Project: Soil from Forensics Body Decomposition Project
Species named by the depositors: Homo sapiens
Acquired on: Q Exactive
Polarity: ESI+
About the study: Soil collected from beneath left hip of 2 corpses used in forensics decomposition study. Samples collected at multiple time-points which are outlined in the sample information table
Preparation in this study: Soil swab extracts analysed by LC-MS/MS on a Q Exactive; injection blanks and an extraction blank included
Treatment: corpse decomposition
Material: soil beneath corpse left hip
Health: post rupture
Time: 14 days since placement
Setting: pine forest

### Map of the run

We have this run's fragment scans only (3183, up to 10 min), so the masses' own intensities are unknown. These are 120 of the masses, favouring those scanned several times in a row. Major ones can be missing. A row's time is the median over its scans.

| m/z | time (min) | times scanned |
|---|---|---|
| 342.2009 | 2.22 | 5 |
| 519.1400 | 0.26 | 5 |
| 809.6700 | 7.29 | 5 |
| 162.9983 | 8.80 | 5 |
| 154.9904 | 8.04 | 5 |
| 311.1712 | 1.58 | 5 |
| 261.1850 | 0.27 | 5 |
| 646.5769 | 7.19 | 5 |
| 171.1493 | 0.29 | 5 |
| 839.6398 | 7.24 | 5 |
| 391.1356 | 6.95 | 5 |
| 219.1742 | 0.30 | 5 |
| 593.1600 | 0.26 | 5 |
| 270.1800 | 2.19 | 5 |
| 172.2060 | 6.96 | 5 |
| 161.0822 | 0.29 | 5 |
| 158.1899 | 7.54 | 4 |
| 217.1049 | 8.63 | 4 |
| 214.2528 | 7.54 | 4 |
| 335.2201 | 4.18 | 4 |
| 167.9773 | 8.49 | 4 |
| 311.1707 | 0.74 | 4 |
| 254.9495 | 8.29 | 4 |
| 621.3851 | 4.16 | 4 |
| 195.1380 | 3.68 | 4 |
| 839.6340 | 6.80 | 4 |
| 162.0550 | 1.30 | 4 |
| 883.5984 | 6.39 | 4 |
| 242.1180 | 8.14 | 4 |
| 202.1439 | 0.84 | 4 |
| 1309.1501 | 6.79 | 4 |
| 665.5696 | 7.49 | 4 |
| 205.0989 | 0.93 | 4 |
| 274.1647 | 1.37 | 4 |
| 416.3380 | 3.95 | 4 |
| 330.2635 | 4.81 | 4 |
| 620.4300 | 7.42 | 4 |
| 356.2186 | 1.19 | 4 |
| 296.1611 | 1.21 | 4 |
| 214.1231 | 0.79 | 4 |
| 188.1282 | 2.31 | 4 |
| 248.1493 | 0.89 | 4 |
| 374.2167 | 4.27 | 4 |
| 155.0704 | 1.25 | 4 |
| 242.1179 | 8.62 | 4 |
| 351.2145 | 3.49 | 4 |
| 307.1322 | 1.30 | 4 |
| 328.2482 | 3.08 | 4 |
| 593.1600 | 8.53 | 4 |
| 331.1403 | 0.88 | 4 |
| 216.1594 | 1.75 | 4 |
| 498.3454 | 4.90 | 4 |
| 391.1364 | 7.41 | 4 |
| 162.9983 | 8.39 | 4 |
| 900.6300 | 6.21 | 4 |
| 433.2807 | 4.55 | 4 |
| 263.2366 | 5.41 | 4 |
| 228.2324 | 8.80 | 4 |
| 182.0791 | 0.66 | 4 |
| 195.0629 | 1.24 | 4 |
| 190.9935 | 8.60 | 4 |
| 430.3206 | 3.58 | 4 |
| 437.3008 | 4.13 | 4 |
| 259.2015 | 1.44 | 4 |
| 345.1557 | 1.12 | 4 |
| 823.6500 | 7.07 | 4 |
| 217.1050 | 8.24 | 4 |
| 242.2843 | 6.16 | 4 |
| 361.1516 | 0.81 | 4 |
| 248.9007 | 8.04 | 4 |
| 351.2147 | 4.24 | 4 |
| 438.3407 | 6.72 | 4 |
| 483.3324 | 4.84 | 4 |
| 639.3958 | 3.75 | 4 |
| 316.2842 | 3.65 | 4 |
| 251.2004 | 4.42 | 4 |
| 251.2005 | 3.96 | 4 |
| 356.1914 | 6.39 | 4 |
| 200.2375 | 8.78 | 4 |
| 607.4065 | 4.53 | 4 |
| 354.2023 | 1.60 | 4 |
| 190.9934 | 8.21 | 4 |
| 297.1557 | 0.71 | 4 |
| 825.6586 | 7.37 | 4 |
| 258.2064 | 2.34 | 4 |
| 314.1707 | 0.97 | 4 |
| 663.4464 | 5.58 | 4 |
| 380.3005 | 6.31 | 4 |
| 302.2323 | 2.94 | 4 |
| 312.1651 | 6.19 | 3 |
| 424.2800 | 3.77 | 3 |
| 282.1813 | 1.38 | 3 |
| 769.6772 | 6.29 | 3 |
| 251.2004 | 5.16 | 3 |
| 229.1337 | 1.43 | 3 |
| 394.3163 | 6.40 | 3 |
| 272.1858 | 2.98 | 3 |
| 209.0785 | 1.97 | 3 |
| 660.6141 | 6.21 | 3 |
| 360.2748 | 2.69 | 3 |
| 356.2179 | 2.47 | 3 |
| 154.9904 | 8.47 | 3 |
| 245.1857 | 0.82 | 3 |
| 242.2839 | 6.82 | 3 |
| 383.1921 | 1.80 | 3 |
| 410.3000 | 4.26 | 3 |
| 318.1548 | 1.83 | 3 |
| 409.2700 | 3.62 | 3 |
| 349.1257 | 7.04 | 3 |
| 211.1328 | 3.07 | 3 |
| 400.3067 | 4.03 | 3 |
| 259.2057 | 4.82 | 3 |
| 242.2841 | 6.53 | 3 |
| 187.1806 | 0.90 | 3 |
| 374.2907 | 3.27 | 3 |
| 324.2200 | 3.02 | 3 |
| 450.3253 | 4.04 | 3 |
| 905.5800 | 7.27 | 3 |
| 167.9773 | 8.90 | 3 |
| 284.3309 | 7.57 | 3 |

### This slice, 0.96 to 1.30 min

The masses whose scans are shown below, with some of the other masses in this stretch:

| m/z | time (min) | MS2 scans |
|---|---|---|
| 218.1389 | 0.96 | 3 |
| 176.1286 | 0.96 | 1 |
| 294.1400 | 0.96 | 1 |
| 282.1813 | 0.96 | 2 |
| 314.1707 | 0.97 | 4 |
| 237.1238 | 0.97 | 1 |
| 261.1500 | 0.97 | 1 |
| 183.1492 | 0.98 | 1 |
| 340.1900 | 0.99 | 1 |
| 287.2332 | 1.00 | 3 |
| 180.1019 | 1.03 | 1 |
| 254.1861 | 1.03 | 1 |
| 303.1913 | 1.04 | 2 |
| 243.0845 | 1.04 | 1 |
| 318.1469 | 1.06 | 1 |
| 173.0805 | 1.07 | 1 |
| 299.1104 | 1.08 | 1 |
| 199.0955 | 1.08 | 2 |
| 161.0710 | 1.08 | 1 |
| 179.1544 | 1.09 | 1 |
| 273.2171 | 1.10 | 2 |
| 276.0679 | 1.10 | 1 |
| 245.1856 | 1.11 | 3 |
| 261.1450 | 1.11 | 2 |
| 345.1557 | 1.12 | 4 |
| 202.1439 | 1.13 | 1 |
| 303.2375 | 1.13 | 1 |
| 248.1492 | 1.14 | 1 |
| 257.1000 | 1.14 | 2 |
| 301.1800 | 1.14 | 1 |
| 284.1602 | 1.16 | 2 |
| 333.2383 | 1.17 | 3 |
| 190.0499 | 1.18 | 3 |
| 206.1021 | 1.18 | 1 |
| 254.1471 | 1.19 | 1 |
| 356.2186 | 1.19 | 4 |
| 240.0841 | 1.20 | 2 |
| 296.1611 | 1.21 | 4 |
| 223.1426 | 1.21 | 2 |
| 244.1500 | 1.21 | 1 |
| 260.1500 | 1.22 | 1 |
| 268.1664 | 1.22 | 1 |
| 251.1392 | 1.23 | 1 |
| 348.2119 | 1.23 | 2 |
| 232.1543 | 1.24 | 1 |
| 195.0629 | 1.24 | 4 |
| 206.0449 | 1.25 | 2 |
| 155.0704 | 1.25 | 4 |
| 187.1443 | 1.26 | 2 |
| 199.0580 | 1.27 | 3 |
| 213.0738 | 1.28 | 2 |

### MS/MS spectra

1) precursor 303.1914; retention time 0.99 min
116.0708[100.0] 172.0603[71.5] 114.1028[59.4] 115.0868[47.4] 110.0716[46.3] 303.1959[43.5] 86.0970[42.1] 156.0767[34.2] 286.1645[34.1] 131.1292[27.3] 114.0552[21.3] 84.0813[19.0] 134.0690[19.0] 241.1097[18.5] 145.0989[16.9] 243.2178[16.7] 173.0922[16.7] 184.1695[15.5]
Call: Likely formula C14H26N2O5 ([M+H]+, ion C14H27N2O5+). Class: Carboxylic acids and derivatives.
Annotated peaks: 286.1645 C14H24NO5+ loss of NH3 | 184.1695 C11H22NO+ loss of C3H5NO4 | 173.0922 C7H13N2O3+ loss of C7H14O2 | 172.0603 C7H10NO4+ loss of C7H17NO | 116.0708 C5H10NO2+ loss of C9H17NO3 | 115.0868 C5H11N2O+ loss of C9H16O4 | 114.0552 C5H8NO2+ loss of C9H19NO3 | 86.0970 C5H12N+ | 84.0813 C5H10N+
Ranked candidates for C14H26N2O5 [M+H]+: 9-[[(1S)-4-amino-1-carboxybutyl]amino]-9-oxononanoic acid, NCCCC(NC(=O)CCCCCCCC(=O)O)C(=O)O 12% | none of these 88%

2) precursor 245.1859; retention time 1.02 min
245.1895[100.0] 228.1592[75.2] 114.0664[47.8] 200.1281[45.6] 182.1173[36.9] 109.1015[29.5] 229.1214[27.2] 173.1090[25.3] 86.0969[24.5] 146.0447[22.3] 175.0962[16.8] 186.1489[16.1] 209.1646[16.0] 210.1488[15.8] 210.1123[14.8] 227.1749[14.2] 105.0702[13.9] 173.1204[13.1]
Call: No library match. Formula: undetermined. Neutral losses: NH3 to 228.1592, H2O + NH3 to 210.1488, 2 H2O to 209.1646, C2H7N to 200.1281. Small ions: 109.1015 C8H13+, 86.0969 C5H12N+. Often a marker: 86.0969 (leucine or isoleucine immonium); isomers are possible.

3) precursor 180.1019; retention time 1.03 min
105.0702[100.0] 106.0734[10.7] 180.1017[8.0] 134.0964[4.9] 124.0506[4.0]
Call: The ion is C10H14NO2+.
Annotated peaks: 180.1017 C10H14NO2+ (precursor) | 134.0964 C9H12N+ loss of CH2O2 | 105.0702 C8H9+ loss of C2H5NO2

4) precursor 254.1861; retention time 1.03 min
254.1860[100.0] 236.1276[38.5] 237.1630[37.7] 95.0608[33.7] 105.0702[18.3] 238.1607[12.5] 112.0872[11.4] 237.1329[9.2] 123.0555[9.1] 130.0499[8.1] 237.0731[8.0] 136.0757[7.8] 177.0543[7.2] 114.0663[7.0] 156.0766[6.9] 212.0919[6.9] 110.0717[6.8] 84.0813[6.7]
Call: Tentative composition C13H24N3O2+.

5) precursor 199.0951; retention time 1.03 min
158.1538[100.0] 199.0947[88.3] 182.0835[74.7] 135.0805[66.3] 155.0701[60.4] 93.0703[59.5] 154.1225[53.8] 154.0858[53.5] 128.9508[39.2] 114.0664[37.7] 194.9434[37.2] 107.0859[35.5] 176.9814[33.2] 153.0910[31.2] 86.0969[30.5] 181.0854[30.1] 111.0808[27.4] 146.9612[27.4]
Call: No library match. Formula: undetermined. Neutral losses: H2O to 181.0854, CH2O2 to 153.0910, CH2O2 + H2O to 135.0805. Small ions: 135.0805 C9H11O+, 114.0664 C4H8N3O+, 111.0808 C7H11O+, 107.0859 C8H11+, 93.0703 C7H9+.

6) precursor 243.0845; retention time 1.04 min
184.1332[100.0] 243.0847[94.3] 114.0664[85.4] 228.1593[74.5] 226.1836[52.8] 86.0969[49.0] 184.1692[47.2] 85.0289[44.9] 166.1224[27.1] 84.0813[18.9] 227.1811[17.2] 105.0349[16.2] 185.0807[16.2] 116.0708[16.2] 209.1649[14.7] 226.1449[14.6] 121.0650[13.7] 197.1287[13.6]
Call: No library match. Formula: undetermined. Small ions: 114.0664 C4H8N3O+, 85.0289 C4H5O2+, 84.0813 C5H10N+. Often a marker: 84.0813 (lysine or pipecolate immonium); isomers are possible.

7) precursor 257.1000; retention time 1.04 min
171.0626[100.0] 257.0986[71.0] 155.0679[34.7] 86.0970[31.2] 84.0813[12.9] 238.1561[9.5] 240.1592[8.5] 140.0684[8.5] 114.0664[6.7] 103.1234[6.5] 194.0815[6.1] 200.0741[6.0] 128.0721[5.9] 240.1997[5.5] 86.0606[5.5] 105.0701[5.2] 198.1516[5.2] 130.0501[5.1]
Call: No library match. Formula: undetermined. Small ions: 114.0664 C4H8N3O+, 105.0701 C8H9+, 103.1234 C5H15N2+, 86.0970 C5H12N+, 86.0606 C4H8NO+, 84.0813 C5H10N+. Often a marker: 86.0970 (leucine or isoleucine immonium); isomers are possible.

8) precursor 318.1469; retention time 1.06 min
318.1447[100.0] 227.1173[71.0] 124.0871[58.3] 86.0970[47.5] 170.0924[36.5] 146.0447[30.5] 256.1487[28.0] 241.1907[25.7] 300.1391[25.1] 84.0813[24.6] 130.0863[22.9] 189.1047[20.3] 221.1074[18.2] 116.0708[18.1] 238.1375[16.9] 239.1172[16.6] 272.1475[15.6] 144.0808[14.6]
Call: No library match. Formula: undetermined. Neutral losses: C5H7NO3 to 189.1047. Small ions: 170.0924 C7H12N3O2+, 144.0808 C10H10N+, 130.0863 C6H12NO2+, 124.0871 C6H10N3+, 116.0708 C5H10NO2+, 86.0970 C5H12N+, 84.0813 C5H10N+. Often a marker: 86.0970 (leucine or isoleucine immonium), 84.0813 (lysine or pipecolate immonium); isomers are possible.

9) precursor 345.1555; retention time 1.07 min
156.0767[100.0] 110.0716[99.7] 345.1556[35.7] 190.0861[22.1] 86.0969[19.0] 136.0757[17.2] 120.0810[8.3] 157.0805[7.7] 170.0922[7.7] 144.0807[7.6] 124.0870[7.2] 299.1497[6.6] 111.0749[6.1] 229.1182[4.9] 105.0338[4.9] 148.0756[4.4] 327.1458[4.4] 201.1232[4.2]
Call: Likely formula C17H20N4O4 ([M+H]+, ion C17H21N4O4+). Class: Carboxylic acids and derivatives.
Annotated peaks: 345.1556 C17H21N4O4+ (precursor) | 327.1458 C17H19N4O3+ loss of H2O | 299.1497 C16H19N4O2+ loss of CH2O2 | 229.1182 C10H17N2O4+ loss of C7H4N2 | 201.1232 C9H17N2O3+ loss of C8H4N2O | 190.0861 C11H12NO2+ loss of C6H9N3O2 | 170.0922 C7H12N3O2+ loss of C10H9NO2 | 156.0767 C6H10N3O2+ loss of C11H11NO2 | 148.0756 C9H10NO+ loss of C8H11N3O3 | 144.0807 C10H10N+ | 136.0757 C8H10NO+ | 124.0870 C6H10N3+ | 120.0810 C8H10N+ | 110.0716 C5H8N3+ | 105.0338 C7H5O+ | 86.0969 C5H12N+

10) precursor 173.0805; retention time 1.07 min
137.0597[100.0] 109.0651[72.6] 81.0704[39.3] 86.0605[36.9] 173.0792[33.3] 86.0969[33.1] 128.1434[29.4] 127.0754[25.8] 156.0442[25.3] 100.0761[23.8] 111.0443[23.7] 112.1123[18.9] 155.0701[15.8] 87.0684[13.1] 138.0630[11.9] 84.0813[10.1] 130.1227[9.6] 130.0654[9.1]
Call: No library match. Formula: undetermined. Neutral losses: H2O to 155.0701, 2 H2O to 137.0597, CH2O2 to 127.0754, CH2O2 + H2O to 109.0651. Small ions: 130.0654 C9H8N+, 127.0754 C7H11O2+, 111.0443 C6H7O2+, 109.0651 C7H9O+, 100.0761 C5H10NO+, 81.0704 C6H9+.

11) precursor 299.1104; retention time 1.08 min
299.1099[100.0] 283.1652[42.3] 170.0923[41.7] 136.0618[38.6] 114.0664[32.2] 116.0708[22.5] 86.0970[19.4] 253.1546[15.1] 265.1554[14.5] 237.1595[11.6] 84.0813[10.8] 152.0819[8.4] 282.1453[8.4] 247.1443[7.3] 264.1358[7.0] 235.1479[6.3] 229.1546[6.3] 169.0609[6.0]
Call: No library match. Formula: undetermined. Small ions: 170.0923 C7H12N3O2+, 169.0609 C7H9N2O3+, 152.0819 C7H10N3O+, 136.0618 C5H6N5+, 116.0708 C5H10NO2+, 114.0664 C4H8N3O+, 86.0970 C5H12N+, 84.0813 C5H10N+. Often a marker: 136.0618 (protonated adenine), 86.0970 (leucine or isoleucine immonium), 84.0813 (lysine or pipecolate immonium); isomers are possible.

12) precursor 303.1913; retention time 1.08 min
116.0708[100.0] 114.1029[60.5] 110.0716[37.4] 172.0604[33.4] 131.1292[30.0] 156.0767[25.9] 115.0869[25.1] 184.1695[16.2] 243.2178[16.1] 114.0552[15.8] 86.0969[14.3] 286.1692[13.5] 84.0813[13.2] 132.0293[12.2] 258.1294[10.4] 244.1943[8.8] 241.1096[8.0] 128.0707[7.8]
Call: Likely formula C14H26N2O5 ([M+H]+, ion C14H27N2O5+). Class: Carboxylic acids and derivatives.
Annotated peaks: 184.1695 C11H22NO+ loss of C3H5NO4 | 172.0604 C7H10NO4+ loss of C7H17NO | 132.0293 C4H6NO4+ loss of C10H21NO | 128.0707 C6H10NO2+ loss of C8H17NO3 | 116.0708 C5H10NO2+ loss of C9H17NO3 | 115.0869 C5H11N2O+ loss of C9H16O4 | 114.0552 C5H8NO2+ loss of C9H19NO3 | 86.0969 C5H12N+ | 84.0813 C5H10N+
Ranked candidates for C14H26N2O5 [M+H]+: 9-[[(1S)-4-amino-1-carboxybutyl]amino]-9-oxononanoic acid, NCCCC(NC(=O)CCCCCCCC(=O)O)C(=O)O 13% | none of these 87%

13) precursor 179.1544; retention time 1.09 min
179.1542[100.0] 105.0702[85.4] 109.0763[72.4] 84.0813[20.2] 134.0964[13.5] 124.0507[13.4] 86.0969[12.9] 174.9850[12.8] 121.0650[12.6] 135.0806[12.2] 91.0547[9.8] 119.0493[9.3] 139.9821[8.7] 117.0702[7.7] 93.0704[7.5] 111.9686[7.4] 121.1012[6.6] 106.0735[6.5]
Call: Likely formula C11H18N2 ([M+H]+, ion C11H19N2+).
Annotated peaks: 179.1542 C11H19N2+ (precursor) | 134.0964 C9H12N+ loss of C2H7N | 109.0763 C6H9N2+ loss of C5H10 | 105.0702 C8H9+ loss of C3H10N2 | 93.0704 C7H9+ loss of C4H10N2 | 91.0547 C7H7+ loss of C4H12N2 | 86.0969 C5H12N+ loss of C6H7N | 84.0813 C5H10N+ loss of C6H9N

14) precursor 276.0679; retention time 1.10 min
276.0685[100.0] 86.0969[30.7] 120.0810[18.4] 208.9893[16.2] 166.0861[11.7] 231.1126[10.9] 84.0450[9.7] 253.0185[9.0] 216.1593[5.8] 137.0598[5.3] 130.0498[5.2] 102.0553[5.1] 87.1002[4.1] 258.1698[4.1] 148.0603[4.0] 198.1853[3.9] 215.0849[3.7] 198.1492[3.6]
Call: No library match. Formula: undetermined. Small ions: 130.0498 C5H8NO3+, 120.0810 C8H10N+, 102.0553 C4H8NO2+, 84.0450 C4H6NO+. Often a marker: 120.0810 (phenylalanine immonium), 84.0450 (glutamate or glutamine fragment); isomers are possible.

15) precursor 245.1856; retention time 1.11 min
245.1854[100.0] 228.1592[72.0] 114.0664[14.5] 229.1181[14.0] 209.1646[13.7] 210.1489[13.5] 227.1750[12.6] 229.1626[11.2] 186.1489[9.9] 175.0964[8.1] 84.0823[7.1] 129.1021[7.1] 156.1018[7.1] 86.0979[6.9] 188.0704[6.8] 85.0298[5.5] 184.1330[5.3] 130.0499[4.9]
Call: Likely formula C12H24N2O3 ([M+H]+, ion C12H25N2O3+).
Annotated peaks: 245.1854 C12H25N2O3+ (precursor) | 228.1592 C12H22NO3+ loss of NH3 | 227.1750 C12H23N2O2+ loss of H2O | 210.1489 C12H20NO2+ loss of H2O + NH3 | 209.1646 C12H21N2O+ loss of 2 H2O | 186.1489 C10H20NO2+ loss of C2H5NO | 184.1330 C10H18NO2+ loss of C2H7NO | 156.1018 C8H14NO2+ loss of C4H11NO | 130.0499 C5H8NO3+ loss of C7H17N | 129.1021 C6H13N2O+ loss of C6H12O2
Ranked candidates for C12H24N2O3 [M+H]+: NCCCCNC(=O)CCCCCCC(=O)O (in silico) 15% | N-(6-aminohexanoyl)-6-aminohexanoic acid, NCCCCCC(=O)NCCCCCC(=O)O 4% | none of these 81%

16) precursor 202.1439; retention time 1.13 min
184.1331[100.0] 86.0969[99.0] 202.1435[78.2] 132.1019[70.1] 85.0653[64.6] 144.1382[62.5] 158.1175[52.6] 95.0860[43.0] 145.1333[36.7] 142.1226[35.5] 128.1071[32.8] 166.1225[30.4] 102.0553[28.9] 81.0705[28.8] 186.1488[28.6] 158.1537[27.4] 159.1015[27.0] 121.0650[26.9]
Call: Likely formula C10H19NO3 ([M+H]+, ion C10H20NO3+).
Annotated peaks: 202.1435 C10H20NO3+ (precursor) | 184.1331 C10H18NO2+ loss of H2O | 166.1225 C10H16NO+ loss of 2 H2O | 159.1015 C8H15O3+ loss of C2H5N | 158.1537 C9H20NO+ loss of CO2 | 158.1175 C8H16NO2+ loss of C2H4O | 144.1382 C8H18NO+ loss of C2H2O2 | 142.1226 C8H16NO+ loss of C2H4O2 | 132.1019 C6H14NO2+ loss of C4H6O | 128.1071 C7H14NO+ loss of C3H6O2 | 121.0650 C8H9O+ | 102.0553 C4H8NO2+ loss of C6H12O | 95.0860 C7H11+ loss of C3H9NO3 | 86.0969 C5H12N+ loss of C5H8O3 | 85.0653 C5H9O+ loss of C5H11NO2 | 81.0705 C6H9+ loss of C4H11NO3

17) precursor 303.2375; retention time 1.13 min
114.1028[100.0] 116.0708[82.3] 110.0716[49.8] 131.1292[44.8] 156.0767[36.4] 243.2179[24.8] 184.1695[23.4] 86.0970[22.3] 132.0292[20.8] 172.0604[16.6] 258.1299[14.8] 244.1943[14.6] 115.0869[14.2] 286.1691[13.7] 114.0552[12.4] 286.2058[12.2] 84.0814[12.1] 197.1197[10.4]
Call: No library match. Formula: undetermined. Neutral losses: C2H4O2 to 243.2179. Small ions: 131.1292 C5H15N4+, 116.0708 C5H10NO2+, 115.0869 C5H11N2O+, 114.1028 C5H12N3+, 114.0552 C5H8NO2+, 86.0970 C5H12N+, 84.0814 C5H10N+. Often a marker: 86.0970 (leucine or isoleucine immonium); isomers are possible.

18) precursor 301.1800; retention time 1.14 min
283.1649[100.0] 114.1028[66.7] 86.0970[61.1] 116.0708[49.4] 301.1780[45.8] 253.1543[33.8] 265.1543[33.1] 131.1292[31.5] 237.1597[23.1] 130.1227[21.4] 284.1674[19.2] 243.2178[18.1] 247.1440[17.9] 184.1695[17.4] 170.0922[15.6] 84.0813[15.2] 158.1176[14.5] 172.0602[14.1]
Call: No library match. Formula: undetermined. Small ions: 131.1292 C5H15N4+, 130.1227 C7H16NO+, 114.1028 C5H12N3+, 86.0970 C5H12N+, 84.0813 C5H10N+. Often a marker: 86.0970 (leucine or isoleucine immonium), 84.0813 (lysine or pipecolate immonium); isomers are possible.

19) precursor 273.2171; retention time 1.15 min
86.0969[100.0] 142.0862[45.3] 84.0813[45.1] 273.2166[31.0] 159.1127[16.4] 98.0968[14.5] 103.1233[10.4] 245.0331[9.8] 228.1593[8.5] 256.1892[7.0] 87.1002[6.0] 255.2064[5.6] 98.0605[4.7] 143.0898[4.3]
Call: Tentative composition C14H29N2O3+.
Annotated peaks: 273.2166 C14H29N2O3+ (precursor) | 255.2064 C14H27N2O2+ loss of H2O | 228.1593 C12H22NO3+ loss of C2H7N | 159.1127 C7H15N2O2+ loss of C7H14O | 142.0862 C7H12NO2+ loss of C7H17NO | 103.1233 C5H15N2+ loss of C9H14O3 | 98.0968 C6H12N+ loss of C8H17NO3 | 98.0605 C5H8NO+ loss of C9H21NO2 | 86.0969 C5H12N+ loss of C9H17NO3 | 84.0813 C5H10N+ loss of C9H19NO3

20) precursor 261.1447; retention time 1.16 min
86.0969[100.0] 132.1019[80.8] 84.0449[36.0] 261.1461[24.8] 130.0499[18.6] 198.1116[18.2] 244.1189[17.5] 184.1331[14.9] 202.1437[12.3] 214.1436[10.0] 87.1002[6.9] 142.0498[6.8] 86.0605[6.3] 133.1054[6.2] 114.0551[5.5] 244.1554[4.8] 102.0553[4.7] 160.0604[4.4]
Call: [M+H]+ of C11H20N2O5. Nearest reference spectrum gamma-Glutamylleucine, CC(C)CC(NC(=O)CCC(N)C(=O)O)C(=O)O; the fit is partial, so an isomer is as likely. Class: Organic acids and derivatives > Carboxylic acids and derivatives.
Annotated peaks: 261.1461 C11H21N2O5+ (precursor) | 244.1189 C11H18NO5+ loss of NH3 | 142.0498 C6H8NO3+ loss of C5H13NO2 | 132.1019 C6H14NO2+ loss of C5H7NO3 | 130.0499 C5H8NO3+ loss of C6H13NO2 | 102.0553 C4H8NO2+ loss of C7H13NO3 | 86.0969 C5H12N+ loss of C6H9NO5 | 86.0605 C4H8NO+ loss of C7H13NO4 | 84.0449 C4H6NO+ loss of C7H15NO4

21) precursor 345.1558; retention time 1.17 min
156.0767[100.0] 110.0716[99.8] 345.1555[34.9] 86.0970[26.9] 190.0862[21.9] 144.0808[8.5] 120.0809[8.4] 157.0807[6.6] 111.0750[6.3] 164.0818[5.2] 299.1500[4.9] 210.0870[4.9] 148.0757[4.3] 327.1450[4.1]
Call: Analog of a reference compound (O=C(Cc1ccccc1)NC(Cc1cnc[nH]1)C(=O)O); mass difference +71.0371, +C3H5NO. Formula C17H20N4O4, [M+H]+. Treat the relationship as a lead only.
Annotated peaks: 345.1555 C17H21N4O4+ (precursor) | 327.1450 C17H19N4O3+ loss of H2O | 299.1500 C16H19N4O2+ loss of CH2O2 | 164.0818 C8H10N3O+ loss of C9H11NO3 | 156.0767 C6H10N3O2+ loss of C11H11NO2 | 110.0716 C5H8N3+

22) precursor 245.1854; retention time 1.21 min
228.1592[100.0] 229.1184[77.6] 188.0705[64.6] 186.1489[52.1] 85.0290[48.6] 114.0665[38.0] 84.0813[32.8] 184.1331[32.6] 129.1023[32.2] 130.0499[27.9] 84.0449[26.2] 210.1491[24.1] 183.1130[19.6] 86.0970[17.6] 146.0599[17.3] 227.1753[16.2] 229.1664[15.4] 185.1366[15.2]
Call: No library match. Formula: undetermined. Neutral losses: NH3 to 228.1592, H2O to 227.1753, H2O + NH3 to 210.1491. Small ions: 130.0499 C5H8NO3+, 129.1023 C6H13N2O+, 86.0970 C5H12N+, 85.0290 C4H5O2+, 84.0813 C5H10N+, 84.0449 C4H6NO+. Often a marker: 86.0970 (leucine or isoleucine immonium), 84.0813 (lysine or pipecolate immonium), 84.0449 (glutamate or glutamine fragment); isomers are possible.

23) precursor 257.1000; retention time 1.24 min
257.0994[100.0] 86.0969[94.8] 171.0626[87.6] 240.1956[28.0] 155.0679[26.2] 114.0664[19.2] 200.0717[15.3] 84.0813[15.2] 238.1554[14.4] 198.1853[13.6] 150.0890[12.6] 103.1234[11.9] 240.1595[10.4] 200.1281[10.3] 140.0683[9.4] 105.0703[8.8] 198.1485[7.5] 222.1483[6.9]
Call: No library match. Formula: undetermined. Small ions: 114.0664 C4H8N3O+, 105.0703 C8H9+, 103.1234 C5H15N2+, 86.0969 C5H12N+, 84.0813 C5H10N+. Often a marker: 86.0969 (leucine or isoleucine immonium), 84.0813 (lysine or pipecolate immonium); isomers are possible.

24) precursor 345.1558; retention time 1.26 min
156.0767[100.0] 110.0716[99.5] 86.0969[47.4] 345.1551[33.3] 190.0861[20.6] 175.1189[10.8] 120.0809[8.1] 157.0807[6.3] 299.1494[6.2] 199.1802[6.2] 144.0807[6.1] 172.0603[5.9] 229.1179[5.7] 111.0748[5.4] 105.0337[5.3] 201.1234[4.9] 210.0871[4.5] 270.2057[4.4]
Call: Likely formula C17H20N4O4 ([M+H]+, ion C17H21N4O4+). Class: Carboxylic acids and derivatives.
Annotated peaks: 345.1551 C17H21N4O4+ (precursor) | 229.1179 C10H17N2O4+ loss of C7H4N2 | 210.0871 C9H12N3O3+ loss of C8H9NO | 201.1234 C9H17N2O3+ loss of C8H4N2O | 190.0861 C11H12NO2+ loss of C6H9N3O2 | 175.1189 C6H15N4O2+ loss of C11H6O2 | 172.0603 C7H10NO4+ loss of C10H11N3 | 156.0767 C6H10N3O2+ loss of C11H11NO2 | 144.0807 C10H10N+ | 120.0809 C8H10N+ | 110.0716 C5H8N3+ | 105.0337 C7H5O+ | 86.0969 C5H12N+

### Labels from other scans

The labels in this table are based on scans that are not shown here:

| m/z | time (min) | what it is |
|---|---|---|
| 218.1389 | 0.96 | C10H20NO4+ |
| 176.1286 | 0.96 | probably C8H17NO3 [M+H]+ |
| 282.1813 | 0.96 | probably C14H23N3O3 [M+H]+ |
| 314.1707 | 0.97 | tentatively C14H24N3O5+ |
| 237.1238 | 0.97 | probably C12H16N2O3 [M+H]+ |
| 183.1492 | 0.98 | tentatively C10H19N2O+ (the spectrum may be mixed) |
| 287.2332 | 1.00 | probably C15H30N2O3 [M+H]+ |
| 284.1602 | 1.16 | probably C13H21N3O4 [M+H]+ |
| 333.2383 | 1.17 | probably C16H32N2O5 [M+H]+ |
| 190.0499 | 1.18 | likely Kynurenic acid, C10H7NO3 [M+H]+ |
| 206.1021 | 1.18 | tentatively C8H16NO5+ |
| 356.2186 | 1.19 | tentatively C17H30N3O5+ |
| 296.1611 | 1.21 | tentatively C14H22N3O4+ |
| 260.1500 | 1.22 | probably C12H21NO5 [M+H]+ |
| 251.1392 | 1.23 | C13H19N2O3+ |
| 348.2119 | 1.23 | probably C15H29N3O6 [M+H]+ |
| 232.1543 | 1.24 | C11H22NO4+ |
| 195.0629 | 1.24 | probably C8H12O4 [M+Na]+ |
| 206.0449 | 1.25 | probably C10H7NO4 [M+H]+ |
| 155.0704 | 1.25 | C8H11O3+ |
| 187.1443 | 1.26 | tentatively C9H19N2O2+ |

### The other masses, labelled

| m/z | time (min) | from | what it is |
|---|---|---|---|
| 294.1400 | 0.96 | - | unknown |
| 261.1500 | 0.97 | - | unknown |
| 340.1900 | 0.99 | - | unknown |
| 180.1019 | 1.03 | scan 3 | C10H14NO2+ |
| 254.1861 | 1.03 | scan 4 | tentatively C13H24N3O2+ |
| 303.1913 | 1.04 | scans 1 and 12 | probably C14H26N2O5 [M+H]+ |
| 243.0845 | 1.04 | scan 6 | unknown |
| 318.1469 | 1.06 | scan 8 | unknown |
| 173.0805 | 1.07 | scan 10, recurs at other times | unknown (perhaps background, or a peak's tail) |
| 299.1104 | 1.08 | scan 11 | unknown |
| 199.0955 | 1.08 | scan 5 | unknown |
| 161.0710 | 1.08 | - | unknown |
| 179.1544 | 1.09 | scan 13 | probably C11H18N2 [M+H]+ |
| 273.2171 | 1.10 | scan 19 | tentatively C14H29N2O3+ |
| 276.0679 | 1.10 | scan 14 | unknown |
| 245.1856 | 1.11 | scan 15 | probably C12H24N2O3 [M+H]+ |
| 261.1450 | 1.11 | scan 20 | tentatively gamma-Glutamylleucine or an isomer, C11H20N2O5 [M+H]+ |
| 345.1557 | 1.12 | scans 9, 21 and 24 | probably C17H20N4O4 [M+H]+ |
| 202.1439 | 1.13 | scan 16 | probably C10H19NO3 [M+H]+ |
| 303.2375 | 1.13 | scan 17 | unknown |
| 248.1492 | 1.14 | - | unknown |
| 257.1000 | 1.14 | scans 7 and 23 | unknown |
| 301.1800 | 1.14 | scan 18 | unknown |
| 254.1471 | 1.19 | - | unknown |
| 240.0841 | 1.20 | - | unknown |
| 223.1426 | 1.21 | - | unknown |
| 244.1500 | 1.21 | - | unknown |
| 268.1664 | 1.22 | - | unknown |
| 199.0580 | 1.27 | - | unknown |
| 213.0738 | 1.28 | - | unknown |